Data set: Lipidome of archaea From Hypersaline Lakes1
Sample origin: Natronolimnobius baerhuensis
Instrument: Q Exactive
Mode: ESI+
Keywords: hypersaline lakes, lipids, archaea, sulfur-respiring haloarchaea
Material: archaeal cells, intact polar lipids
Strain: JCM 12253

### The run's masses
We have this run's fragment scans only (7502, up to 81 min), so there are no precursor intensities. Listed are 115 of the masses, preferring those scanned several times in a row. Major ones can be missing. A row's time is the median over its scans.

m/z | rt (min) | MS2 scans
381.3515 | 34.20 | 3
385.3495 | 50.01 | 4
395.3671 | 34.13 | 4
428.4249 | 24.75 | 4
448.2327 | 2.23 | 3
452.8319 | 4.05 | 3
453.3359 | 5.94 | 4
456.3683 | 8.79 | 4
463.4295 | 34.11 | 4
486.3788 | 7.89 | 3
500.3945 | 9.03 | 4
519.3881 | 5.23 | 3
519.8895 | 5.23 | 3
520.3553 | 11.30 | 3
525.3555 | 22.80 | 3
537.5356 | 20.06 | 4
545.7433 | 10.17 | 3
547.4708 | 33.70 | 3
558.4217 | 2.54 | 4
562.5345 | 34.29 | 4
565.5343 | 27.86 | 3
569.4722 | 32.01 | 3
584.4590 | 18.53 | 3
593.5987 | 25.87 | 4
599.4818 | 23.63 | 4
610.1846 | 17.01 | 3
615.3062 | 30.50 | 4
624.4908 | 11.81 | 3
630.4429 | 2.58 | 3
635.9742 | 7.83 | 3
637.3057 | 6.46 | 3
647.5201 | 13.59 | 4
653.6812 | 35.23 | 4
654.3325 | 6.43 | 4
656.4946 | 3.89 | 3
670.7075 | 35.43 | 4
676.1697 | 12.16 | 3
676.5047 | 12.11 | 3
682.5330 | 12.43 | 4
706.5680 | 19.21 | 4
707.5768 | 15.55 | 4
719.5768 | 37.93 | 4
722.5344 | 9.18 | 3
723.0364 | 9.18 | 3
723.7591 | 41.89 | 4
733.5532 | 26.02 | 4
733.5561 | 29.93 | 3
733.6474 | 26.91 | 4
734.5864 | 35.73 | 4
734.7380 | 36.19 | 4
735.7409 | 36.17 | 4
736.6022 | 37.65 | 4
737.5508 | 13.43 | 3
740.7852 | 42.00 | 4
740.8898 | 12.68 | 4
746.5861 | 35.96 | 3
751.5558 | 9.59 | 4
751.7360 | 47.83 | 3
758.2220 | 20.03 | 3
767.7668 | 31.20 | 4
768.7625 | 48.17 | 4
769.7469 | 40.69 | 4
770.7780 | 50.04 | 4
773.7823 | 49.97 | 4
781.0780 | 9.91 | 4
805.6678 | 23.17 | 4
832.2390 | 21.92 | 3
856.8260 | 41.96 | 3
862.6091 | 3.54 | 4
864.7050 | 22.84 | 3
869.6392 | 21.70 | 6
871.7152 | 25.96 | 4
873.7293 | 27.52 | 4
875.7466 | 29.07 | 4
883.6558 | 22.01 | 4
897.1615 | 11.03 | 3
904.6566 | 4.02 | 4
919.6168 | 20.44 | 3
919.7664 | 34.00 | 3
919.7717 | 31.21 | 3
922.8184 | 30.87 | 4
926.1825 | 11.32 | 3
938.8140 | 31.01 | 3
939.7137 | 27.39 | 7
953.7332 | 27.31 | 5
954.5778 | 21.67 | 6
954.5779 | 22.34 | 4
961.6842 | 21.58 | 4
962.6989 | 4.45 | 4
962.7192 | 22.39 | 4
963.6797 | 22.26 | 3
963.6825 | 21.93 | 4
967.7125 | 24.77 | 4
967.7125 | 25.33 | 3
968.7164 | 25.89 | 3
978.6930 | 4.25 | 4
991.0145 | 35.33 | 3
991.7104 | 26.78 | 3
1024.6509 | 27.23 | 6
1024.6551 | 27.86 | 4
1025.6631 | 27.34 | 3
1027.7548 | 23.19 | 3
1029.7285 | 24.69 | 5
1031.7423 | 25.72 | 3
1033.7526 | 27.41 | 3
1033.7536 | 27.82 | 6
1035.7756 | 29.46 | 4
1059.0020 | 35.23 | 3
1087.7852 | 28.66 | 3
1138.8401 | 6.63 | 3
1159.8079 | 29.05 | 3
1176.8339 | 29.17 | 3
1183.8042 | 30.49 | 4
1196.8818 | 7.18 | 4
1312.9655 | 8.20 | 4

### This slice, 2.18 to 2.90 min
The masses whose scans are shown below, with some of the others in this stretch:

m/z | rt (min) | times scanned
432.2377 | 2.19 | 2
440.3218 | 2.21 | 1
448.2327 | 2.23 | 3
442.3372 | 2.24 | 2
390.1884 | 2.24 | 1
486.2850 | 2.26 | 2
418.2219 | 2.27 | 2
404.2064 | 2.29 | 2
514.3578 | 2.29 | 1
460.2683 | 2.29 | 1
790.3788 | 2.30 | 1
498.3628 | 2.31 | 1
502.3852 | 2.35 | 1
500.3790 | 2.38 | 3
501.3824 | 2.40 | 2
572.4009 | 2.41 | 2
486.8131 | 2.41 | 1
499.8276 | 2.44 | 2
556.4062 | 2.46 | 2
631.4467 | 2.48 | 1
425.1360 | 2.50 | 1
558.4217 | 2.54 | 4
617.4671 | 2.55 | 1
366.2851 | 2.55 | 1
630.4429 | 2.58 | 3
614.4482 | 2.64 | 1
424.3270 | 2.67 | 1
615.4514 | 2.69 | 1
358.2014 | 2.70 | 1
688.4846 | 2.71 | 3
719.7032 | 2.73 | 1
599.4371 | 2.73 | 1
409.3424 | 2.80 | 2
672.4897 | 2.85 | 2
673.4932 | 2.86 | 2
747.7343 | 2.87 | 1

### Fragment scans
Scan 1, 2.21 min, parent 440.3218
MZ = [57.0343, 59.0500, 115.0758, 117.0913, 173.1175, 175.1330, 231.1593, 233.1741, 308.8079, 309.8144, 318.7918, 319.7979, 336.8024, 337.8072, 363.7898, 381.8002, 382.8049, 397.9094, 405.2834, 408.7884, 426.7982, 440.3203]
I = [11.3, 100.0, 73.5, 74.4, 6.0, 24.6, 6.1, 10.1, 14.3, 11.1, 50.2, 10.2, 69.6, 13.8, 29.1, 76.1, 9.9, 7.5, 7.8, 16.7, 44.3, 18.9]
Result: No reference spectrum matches. No confident formula. By mass alone: 173.1175 C9H17O3+, 117.0913 C6H13O2+, 115.0758 C6H11O2+.

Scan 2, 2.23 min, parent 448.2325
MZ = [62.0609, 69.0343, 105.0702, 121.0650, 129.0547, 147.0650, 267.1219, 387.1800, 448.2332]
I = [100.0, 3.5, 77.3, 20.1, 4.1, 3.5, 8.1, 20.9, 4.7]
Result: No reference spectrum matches. No confident formula. By mass alone: 121.0650 C8H9O+, 105.0702 C8H9+.

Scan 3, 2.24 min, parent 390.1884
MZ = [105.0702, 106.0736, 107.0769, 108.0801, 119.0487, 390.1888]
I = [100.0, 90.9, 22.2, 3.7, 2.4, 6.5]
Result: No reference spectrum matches. Tentative formulas, best first: C17H32N3O3S2+ 0.11. By mass alone: 105.0702 C8H9+.

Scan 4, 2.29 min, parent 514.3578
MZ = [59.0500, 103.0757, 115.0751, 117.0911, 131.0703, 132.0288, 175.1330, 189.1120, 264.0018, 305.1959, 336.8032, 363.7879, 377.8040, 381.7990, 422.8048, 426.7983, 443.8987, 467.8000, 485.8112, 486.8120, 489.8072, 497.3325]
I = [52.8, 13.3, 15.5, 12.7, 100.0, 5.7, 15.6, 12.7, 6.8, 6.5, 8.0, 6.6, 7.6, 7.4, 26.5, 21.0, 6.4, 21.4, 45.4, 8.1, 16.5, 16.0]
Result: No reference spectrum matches. No confident formula. Mass differences fit NH3 to 497.3325. By mass alone: 117.0911 C6H13O2+, 103.0757 C5H11O2+.

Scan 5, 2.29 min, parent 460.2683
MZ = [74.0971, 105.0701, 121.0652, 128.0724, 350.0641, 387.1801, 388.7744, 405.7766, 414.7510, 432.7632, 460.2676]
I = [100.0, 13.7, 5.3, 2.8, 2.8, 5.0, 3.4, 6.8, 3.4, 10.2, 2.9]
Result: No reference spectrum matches. No confident formula. By mass alone: 121.0652 C8H9O+, 105.0701 C8H9+, 74.0971 C4H12N+.

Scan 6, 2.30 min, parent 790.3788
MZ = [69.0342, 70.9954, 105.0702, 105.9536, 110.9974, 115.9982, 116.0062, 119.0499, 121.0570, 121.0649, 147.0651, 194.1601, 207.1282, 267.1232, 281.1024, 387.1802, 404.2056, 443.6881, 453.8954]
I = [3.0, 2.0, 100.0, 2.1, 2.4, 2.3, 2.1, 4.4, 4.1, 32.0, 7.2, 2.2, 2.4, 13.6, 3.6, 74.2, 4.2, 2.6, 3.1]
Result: Likely formula C22H26O6 ([2M+NH4]+, ion C44H56NO12+). This ion alone may not settle the call. Estimated probability 0.80.
Assigned peaks:
  105.0702 C8H9+
  119.0499 C8H7O+
  121.0649 C8H9O+
  147.0651 C6H11O4+
  267.1232 C14H19O5+

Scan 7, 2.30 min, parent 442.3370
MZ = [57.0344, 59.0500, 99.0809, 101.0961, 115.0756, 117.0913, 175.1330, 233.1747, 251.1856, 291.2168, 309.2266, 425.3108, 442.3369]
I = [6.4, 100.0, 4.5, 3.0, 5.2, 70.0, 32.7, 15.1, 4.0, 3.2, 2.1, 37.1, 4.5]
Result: Likely PPG (7), CC(O)COC(C)COC(C)COC(C)COC(C)COC(C)COC(C)CO (C21H44O8, [M+NH4]+). Estimated probability 0.86.
Chance of each structure for C21H44O8 [M+NH4]+:
  0.86 PPG (7), CC(O)COC(C)COC(C)COC(C)COC(C)COC(C)COC(C)CO
  0.03 CC(O)COCC(C)OCC(C)OCC(C)OCC(C)OCC(C)OCC(C)O
  0.11 not listed
Assigned peaks:
  57.0344 C3H5O+
  59.0500 C3H7O+
  99.0809 C6H11O+
  115.0756 C6H11O2+
  117.0913 C6H13O2+
  175.1330 C9H19O3+
  251.1856 C12H27O5+ loss of C9H21NO3
  442.3369 C21H48NO8+ precursor

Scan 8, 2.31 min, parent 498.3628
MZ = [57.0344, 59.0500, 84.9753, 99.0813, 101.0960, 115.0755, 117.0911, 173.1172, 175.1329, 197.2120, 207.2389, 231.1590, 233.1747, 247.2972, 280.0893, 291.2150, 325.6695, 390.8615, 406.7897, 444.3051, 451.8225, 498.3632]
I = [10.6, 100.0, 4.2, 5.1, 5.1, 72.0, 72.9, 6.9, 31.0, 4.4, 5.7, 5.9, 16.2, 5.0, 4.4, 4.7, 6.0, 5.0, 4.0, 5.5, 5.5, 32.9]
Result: Likely formula C24H48O9 ([M+NH4]+, ion C24H52NO9+). Estimated probability 0.86.
Assigned peaks:
  57.0344 C3H5O+
  59.0500 C3H7O+
  99.0813 C6H11O+
  101.0960 C6H13O+
  115.0755 C6H11O2+
  117.0911 C6H13O2+
  173.1172 C9H17O3+
  175.1329 C9H19O3+
  498.3632 C24H52NO9+ precursor

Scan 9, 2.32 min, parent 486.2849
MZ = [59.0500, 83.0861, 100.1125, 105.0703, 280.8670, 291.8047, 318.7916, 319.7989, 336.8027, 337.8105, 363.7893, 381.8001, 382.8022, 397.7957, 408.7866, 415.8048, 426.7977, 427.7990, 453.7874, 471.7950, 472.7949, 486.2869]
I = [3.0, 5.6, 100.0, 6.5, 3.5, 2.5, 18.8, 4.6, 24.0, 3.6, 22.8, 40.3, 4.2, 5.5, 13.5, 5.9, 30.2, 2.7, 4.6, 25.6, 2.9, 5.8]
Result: Ion formula probably C28H40NO6+. Much of the strong signal is not assigned to this ion.

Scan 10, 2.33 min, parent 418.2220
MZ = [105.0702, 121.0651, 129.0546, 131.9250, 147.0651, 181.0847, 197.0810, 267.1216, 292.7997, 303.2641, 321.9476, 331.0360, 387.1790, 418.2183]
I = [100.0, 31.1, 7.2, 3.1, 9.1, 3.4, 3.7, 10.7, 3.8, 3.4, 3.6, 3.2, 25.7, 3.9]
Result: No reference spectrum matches. No confident formula. By mass alone: 121.0651 C8H9O+, 105.0702 C8H9+.

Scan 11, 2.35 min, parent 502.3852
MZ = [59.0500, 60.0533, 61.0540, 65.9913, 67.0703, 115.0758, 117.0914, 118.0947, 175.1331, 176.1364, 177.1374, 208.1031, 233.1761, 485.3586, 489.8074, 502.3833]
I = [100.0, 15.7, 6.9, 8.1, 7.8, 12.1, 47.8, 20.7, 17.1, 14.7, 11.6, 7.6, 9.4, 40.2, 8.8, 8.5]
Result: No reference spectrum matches. No confident formula. By mass alone: 117.0914 C6H13O2+, 115.0758 C6H11O2+.

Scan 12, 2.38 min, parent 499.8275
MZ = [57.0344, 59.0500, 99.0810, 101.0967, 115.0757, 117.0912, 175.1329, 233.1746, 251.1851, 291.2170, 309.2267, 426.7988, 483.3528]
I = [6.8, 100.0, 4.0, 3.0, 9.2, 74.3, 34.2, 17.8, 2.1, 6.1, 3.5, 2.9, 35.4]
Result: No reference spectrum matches. No confident formula. By mass alone: 117.0912 C6H13O2+, 115.0757 C6H11O2+.

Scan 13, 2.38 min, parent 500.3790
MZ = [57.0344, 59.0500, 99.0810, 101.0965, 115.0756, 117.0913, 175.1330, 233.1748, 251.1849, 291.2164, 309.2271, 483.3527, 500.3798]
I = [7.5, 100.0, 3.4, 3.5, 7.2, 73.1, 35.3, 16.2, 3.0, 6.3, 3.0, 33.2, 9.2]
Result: Tentatively PPG (8), CC(O)COC(C)COC(C)COC(C)COC(C)COC(C)COC(C)COC(C)CO (C24H50O9, [M+NH4]+). Estimated probability 0.51.
Chance of each structure for C24H50O9 [M+NH4]+:
  0.51 PPG (8), CC(O)COC(C)COC(C)COC(C)COC(C)COC(C)COC(C)COC(C)CO
  0.06 CC(O)COC(C)COC(C)COC(C)COCC(C)OCC(C)OCC(C)OCC(C)O
  0.43 not listed
Assigned peaks:
  57.0344 C3H5O+
  59.0500 C3H7O+
  115.0756 C6H11O2+
  117.0913 C6H13O2+
  175.1330 C9H19O3+
  233.1748 C12H25O4+
  500.3798 C24H54NO9+ precursor

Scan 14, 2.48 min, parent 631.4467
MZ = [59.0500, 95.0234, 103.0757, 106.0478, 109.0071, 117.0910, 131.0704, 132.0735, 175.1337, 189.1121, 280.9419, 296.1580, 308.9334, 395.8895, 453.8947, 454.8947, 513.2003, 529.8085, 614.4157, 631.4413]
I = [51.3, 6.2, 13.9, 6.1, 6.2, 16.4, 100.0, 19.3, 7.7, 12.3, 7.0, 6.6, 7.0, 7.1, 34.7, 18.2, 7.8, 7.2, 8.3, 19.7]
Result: Likely formula C30H60O12 ([M+NH4]+, ion C30H64NO12+). What was isolated is the M+1 isotope of that ion. Estimated probability 0.88.

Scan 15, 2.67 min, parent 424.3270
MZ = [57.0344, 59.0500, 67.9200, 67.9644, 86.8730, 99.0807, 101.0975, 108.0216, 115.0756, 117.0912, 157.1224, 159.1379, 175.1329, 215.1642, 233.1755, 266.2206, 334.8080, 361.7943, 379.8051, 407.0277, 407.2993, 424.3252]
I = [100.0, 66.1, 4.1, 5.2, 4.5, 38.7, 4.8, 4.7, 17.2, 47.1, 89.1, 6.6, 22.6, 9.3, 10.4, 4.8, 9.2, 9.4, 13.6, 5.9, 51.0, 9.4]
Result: Tentatively C=CCOCC(C)OCC(C)OCC(C)OCC(C)OCC(C)OCC(C)O (C21H42O7, [M+NH4]+). Estimated probability 0.57.
Chance of each structure for C21H42O7 [M+NH4]+:
  0.57 C=CCOCC(C)OCC(C)OCC(C)OCC(C)OCC(C)OCC(C)O
  0.03 C=CCOC(C)COC(C)COC(C)COC(C)COC(C)COC(C)CO (in silico)
  0.40 not listed
Assigned peaks:
  57.0344 C3H5O+
  59.0500 C3H7O+
  99.0807 C6H11O+
  101.0975 C6H13O+
  115.0756 C6H11O2+
  117.0912 C6H13O2+
  157.1224 C9H17O2+
  159.1379 C9H19O2+
  175.1329 C9H19O3+
  215.1642 C12H23O3+
  233.1755 C12H25O4+ loss of C9H21NO3
  424.3252 C21H46NO7+ precursor

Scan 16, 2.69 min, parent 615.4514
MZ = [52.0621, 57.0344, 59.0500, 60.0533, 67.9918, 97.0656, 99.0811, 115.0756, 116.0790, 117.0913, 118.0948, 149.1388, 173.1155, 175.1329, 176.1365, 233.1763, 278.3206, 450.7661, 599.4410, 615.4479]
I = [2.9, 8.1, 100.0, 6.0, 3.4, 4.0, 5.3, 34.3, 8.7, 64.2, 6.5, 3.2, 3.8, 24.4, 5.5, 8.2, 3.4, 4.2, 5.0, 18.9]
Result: Likely formula C30H60O11 ([M+NH4]+, ion C30H64NO11+). What was isolated is the M+1 isotope of that ion. Estimated probability 0.87.

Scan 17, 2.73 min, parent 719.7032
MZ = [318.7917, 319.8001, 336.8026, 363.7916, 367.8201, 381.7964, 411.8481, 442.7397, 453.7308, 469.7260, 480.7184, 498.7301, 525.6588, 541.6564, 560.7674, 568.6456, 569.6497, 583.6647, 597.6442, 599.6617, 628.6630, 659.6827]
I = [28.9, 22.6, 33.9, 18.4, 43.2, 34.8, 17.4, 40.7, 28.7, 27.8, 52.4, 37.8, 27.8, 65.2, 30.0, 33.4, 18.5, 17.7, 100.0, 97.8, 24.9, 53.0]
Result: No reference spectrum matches. No confident formula. Mass differences fit C2H4O2 to 659.6827.

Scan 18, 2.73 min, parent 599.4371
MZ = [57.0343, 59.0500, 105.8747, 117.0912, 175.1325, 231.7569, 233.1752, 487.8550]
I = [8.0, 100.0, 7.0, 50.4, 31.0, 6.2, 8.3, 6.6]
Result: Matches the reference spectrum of PPG (10). Formula C30H62O11, ion [M+H]+, structure CC(O)COC(C)COC(C)COC(C)COC(C)COC(C)COC(C)COC(C)COC(C)COC(C)CO.
Assigned peaks:
  57.0343 C3H5O+
  59.0500 C3H7O+
  117.0912 C6H13O2+
  233.1752 C12H25O4+

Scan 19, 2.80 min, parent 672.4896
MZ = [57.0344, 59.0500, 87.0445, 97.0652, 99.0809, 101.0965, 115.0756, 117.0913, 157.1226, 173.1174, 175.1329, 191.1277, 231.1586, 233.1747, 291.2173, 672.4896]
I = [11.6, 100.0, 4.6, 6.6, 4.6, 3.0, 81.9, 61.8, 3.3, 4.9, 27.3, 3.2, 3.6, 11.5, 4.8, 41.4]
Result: Likely formula C33H66O12 ([M+NH4]+, ion C33H70NO12+). Estimated probability 0.93.
Chance of each structure:
  0.15 CC(O)COC(C)COC(C)COC(C)COC(C)COC(C)COC(C)COC(C)COC(C)COC(C)COCC1CO1 as [M+NH4]+ (in silico)
  0.13 CC(O)COC(C)COC(C)COCCN(CCOCC(C)OCC(C)OCC(C)O)CCOC(C)COC(C)COC(C)CO as [M+H]+
  0.72 not listed
Assigned peaks:
  57.0344 C3H5O+
  59.0500 C3H7O+
  87.0445 C4H7O2+
  97.0652 C6H9O+
  99.0809 C6H11O+
  115.0756 C6H11O2+
  117.0913 C6H13O2+
  173.1174 C9H17O3+
  175.1329 C9H19O3+
  291.2173 C15H31O5+
  672.4896 C33H70NO12+ precursor

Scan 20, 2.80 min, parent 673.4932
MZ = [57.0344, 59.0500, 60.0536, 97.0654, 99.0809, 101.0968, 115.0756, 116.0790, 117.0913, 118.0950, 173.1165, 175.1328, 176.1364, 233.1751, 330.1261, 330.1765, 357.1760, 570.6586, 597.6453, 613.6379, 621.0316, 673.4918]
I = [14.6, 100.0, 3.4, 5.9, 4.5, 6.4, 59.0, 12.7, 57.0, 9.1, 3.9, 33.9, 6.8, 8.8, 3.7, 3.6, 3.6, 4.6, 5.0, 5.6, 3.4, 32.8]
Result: Likely formula C33H66O12 ([M+NH4]+, ion C33H70NO12+). Estimated probability 0.88. Likely class: Organooxygen compounds. What was isolated is the M+1 isotope of that ion.

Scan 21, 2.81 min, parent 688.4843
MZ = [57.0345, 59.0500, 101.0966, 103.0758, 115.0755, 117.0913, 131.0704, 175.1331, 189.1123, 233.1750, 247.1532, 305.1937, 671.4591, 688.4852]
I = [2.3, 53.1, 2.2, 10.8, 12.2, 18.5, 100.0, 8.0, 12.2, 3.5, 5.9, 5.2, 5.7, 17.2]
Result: Likely formula C33H66O13 ([M+NH4]+, ion C33H70NO13+). Estimated probability 0.94.
Chance of each structure for C33H66O13 [M+NH4]+:
  0.10 CC(O)COC(C)COC(C)COC(C)COC(C)COC(C)COC(C)COC(C)COC(C)COC(C)COC(C)C(=O)O (in silico)
  0.08 CC(O)COC(C)COC(C)COC(C)COC(C)COC(C)COC(C)COC(C)COC(C)COC(C)COCCC(=O)O
  0.82 not listed
Assigned peaks:
  59.0500 C3H7O+
  103.0758 C5H11O2+
  115.0755 C6H11O2+
  117.0913 C6H13O2+
  131.0704 C6H11O3+
  175.1331 C9H19O3+
  189.1123 C9H17O4+
  671.4591 C33H67O13+ loss of NH3
  688.4852 C33H70NO13+ precursor

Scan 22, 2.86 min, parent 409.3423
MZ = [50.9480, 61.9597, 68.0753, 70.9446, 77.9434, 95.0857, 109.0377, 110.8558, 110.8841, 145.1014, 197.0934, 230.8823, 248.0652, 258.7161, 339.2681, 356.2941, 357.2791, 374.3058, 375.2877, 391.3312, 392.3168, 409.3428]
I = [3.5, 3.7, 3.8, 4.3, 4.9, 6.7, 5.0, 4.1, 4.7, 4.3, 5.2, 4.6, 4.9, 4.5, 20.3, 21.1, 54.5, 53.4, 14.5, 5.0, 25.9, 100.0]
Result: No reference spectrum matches. Tentative formulas, best first: C24H45N2O3+ 0.82. Top candidate: [M+H]+ of C24H44N2O3. If C24H45N2O3+: assigned product ions: 392.3168 C24H42NO3+, 374.3058 C24H40NO2+, 197.0934 C9H13N2O3+, 145.1014 C11H13+, 95.0857 C7H11+. Mass differences fit NH3 to 392.3168, H2O + NH3 to 374.3058.

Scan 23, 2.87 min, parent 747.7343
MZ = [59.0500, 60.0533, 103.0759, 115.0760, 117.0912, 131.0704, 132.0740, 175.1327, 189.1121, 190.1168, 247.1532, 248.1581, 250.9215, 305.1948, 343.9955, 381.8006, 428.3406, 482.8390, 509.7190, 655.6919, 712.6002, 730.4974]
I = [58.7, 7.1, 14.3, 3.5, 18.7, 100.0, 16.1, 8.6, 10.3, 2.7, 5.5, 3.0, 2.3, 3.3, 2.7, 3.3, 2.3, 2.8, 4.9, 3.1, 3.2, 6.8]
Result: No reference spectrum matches. No confident formula. By mass alone: 131.0704 C6H11O3+, 117.0912 C6H13O2+, 103.0759 C5H11O2+.

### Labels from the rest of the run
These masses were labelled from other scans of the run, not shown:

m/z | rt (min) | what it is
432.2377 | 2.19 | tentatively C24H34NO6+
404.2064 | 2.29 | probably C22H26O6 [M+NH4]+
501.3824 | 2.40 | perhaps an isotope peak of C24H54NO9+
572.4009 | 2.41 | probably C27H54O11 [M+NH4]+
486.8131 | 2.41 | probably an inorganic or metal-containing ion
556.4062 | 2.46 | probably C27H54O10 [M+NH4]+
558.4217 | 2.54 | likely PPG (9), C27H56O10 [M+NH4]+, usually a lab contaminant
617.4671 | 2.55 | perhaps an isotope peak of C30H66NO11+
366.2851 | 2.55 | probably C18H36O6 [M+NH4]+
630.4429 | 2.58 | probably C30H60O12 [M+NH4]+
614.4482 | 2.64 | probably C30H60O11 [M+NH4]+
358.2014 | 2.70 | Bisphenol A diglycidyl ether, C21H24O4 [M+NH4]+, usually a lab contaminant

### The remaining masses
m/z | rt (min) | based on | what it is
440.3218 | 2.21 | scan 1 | unassigned
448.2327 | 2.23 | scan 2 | unassigned
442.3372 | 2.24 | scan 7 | likely PPG (7), C21H44O8 [M+NH4]+, usually a lab contaminant
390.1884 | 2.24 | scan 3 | unassigned
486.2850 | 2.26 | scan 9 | tentatively C28H40NO6+ (the spectrum may be mixed)
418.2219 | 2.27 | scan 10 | unassigned
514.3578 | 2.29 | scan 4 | unassigned
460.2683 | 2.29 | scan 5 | unassigned
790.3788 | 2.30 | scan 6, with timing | probably [2M+NH4]+ of the molecule that gives 404.2064 (C22H26O6)
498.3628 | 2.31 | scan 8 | probably C24H48O9 [M+NH4]+
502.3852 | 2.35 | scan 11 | unassigned
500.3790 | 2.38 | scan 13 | tentatively PPG (8), C24H50O9 [M+NH4]+, usually a lab contaminant
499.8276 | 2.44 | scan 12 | unassigned
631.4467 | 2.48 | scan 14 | perhaps an isotope peak of C30H64NO12+
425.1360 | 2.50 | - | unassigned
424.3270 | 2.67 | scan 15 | tentatively C=CCOCC(C)OCC(C)OCC(C)OCC(C)OCC(C)OCC(C)O, C21H42O7 [M+NH4]+, usually a lab contaminant
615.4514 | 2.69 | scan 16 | perhaps an isotope peak of C30H64NO11+
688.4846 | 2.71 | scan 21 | probably C33H66O13 [M+NH4]+
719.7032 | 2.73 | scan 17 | unassigned
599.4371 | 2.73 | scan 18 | putatively PPG (10), C30H62O11 [M+H]+, usually a lab contaminant
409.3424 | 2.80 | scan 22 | unassigned
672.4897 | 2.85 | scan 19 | probably C33H66O12 [M+NH4]+
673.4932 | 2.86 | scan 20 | perhaps an isotope peak of C33H70NO12+
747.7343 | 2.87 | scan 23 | unassigned

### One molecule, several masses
- At 2.29 min, 2 masses probably come from one molecule, C22H26O6: 404.2064 [M+NH4]+ and 790.3788 [2M+NH4]+.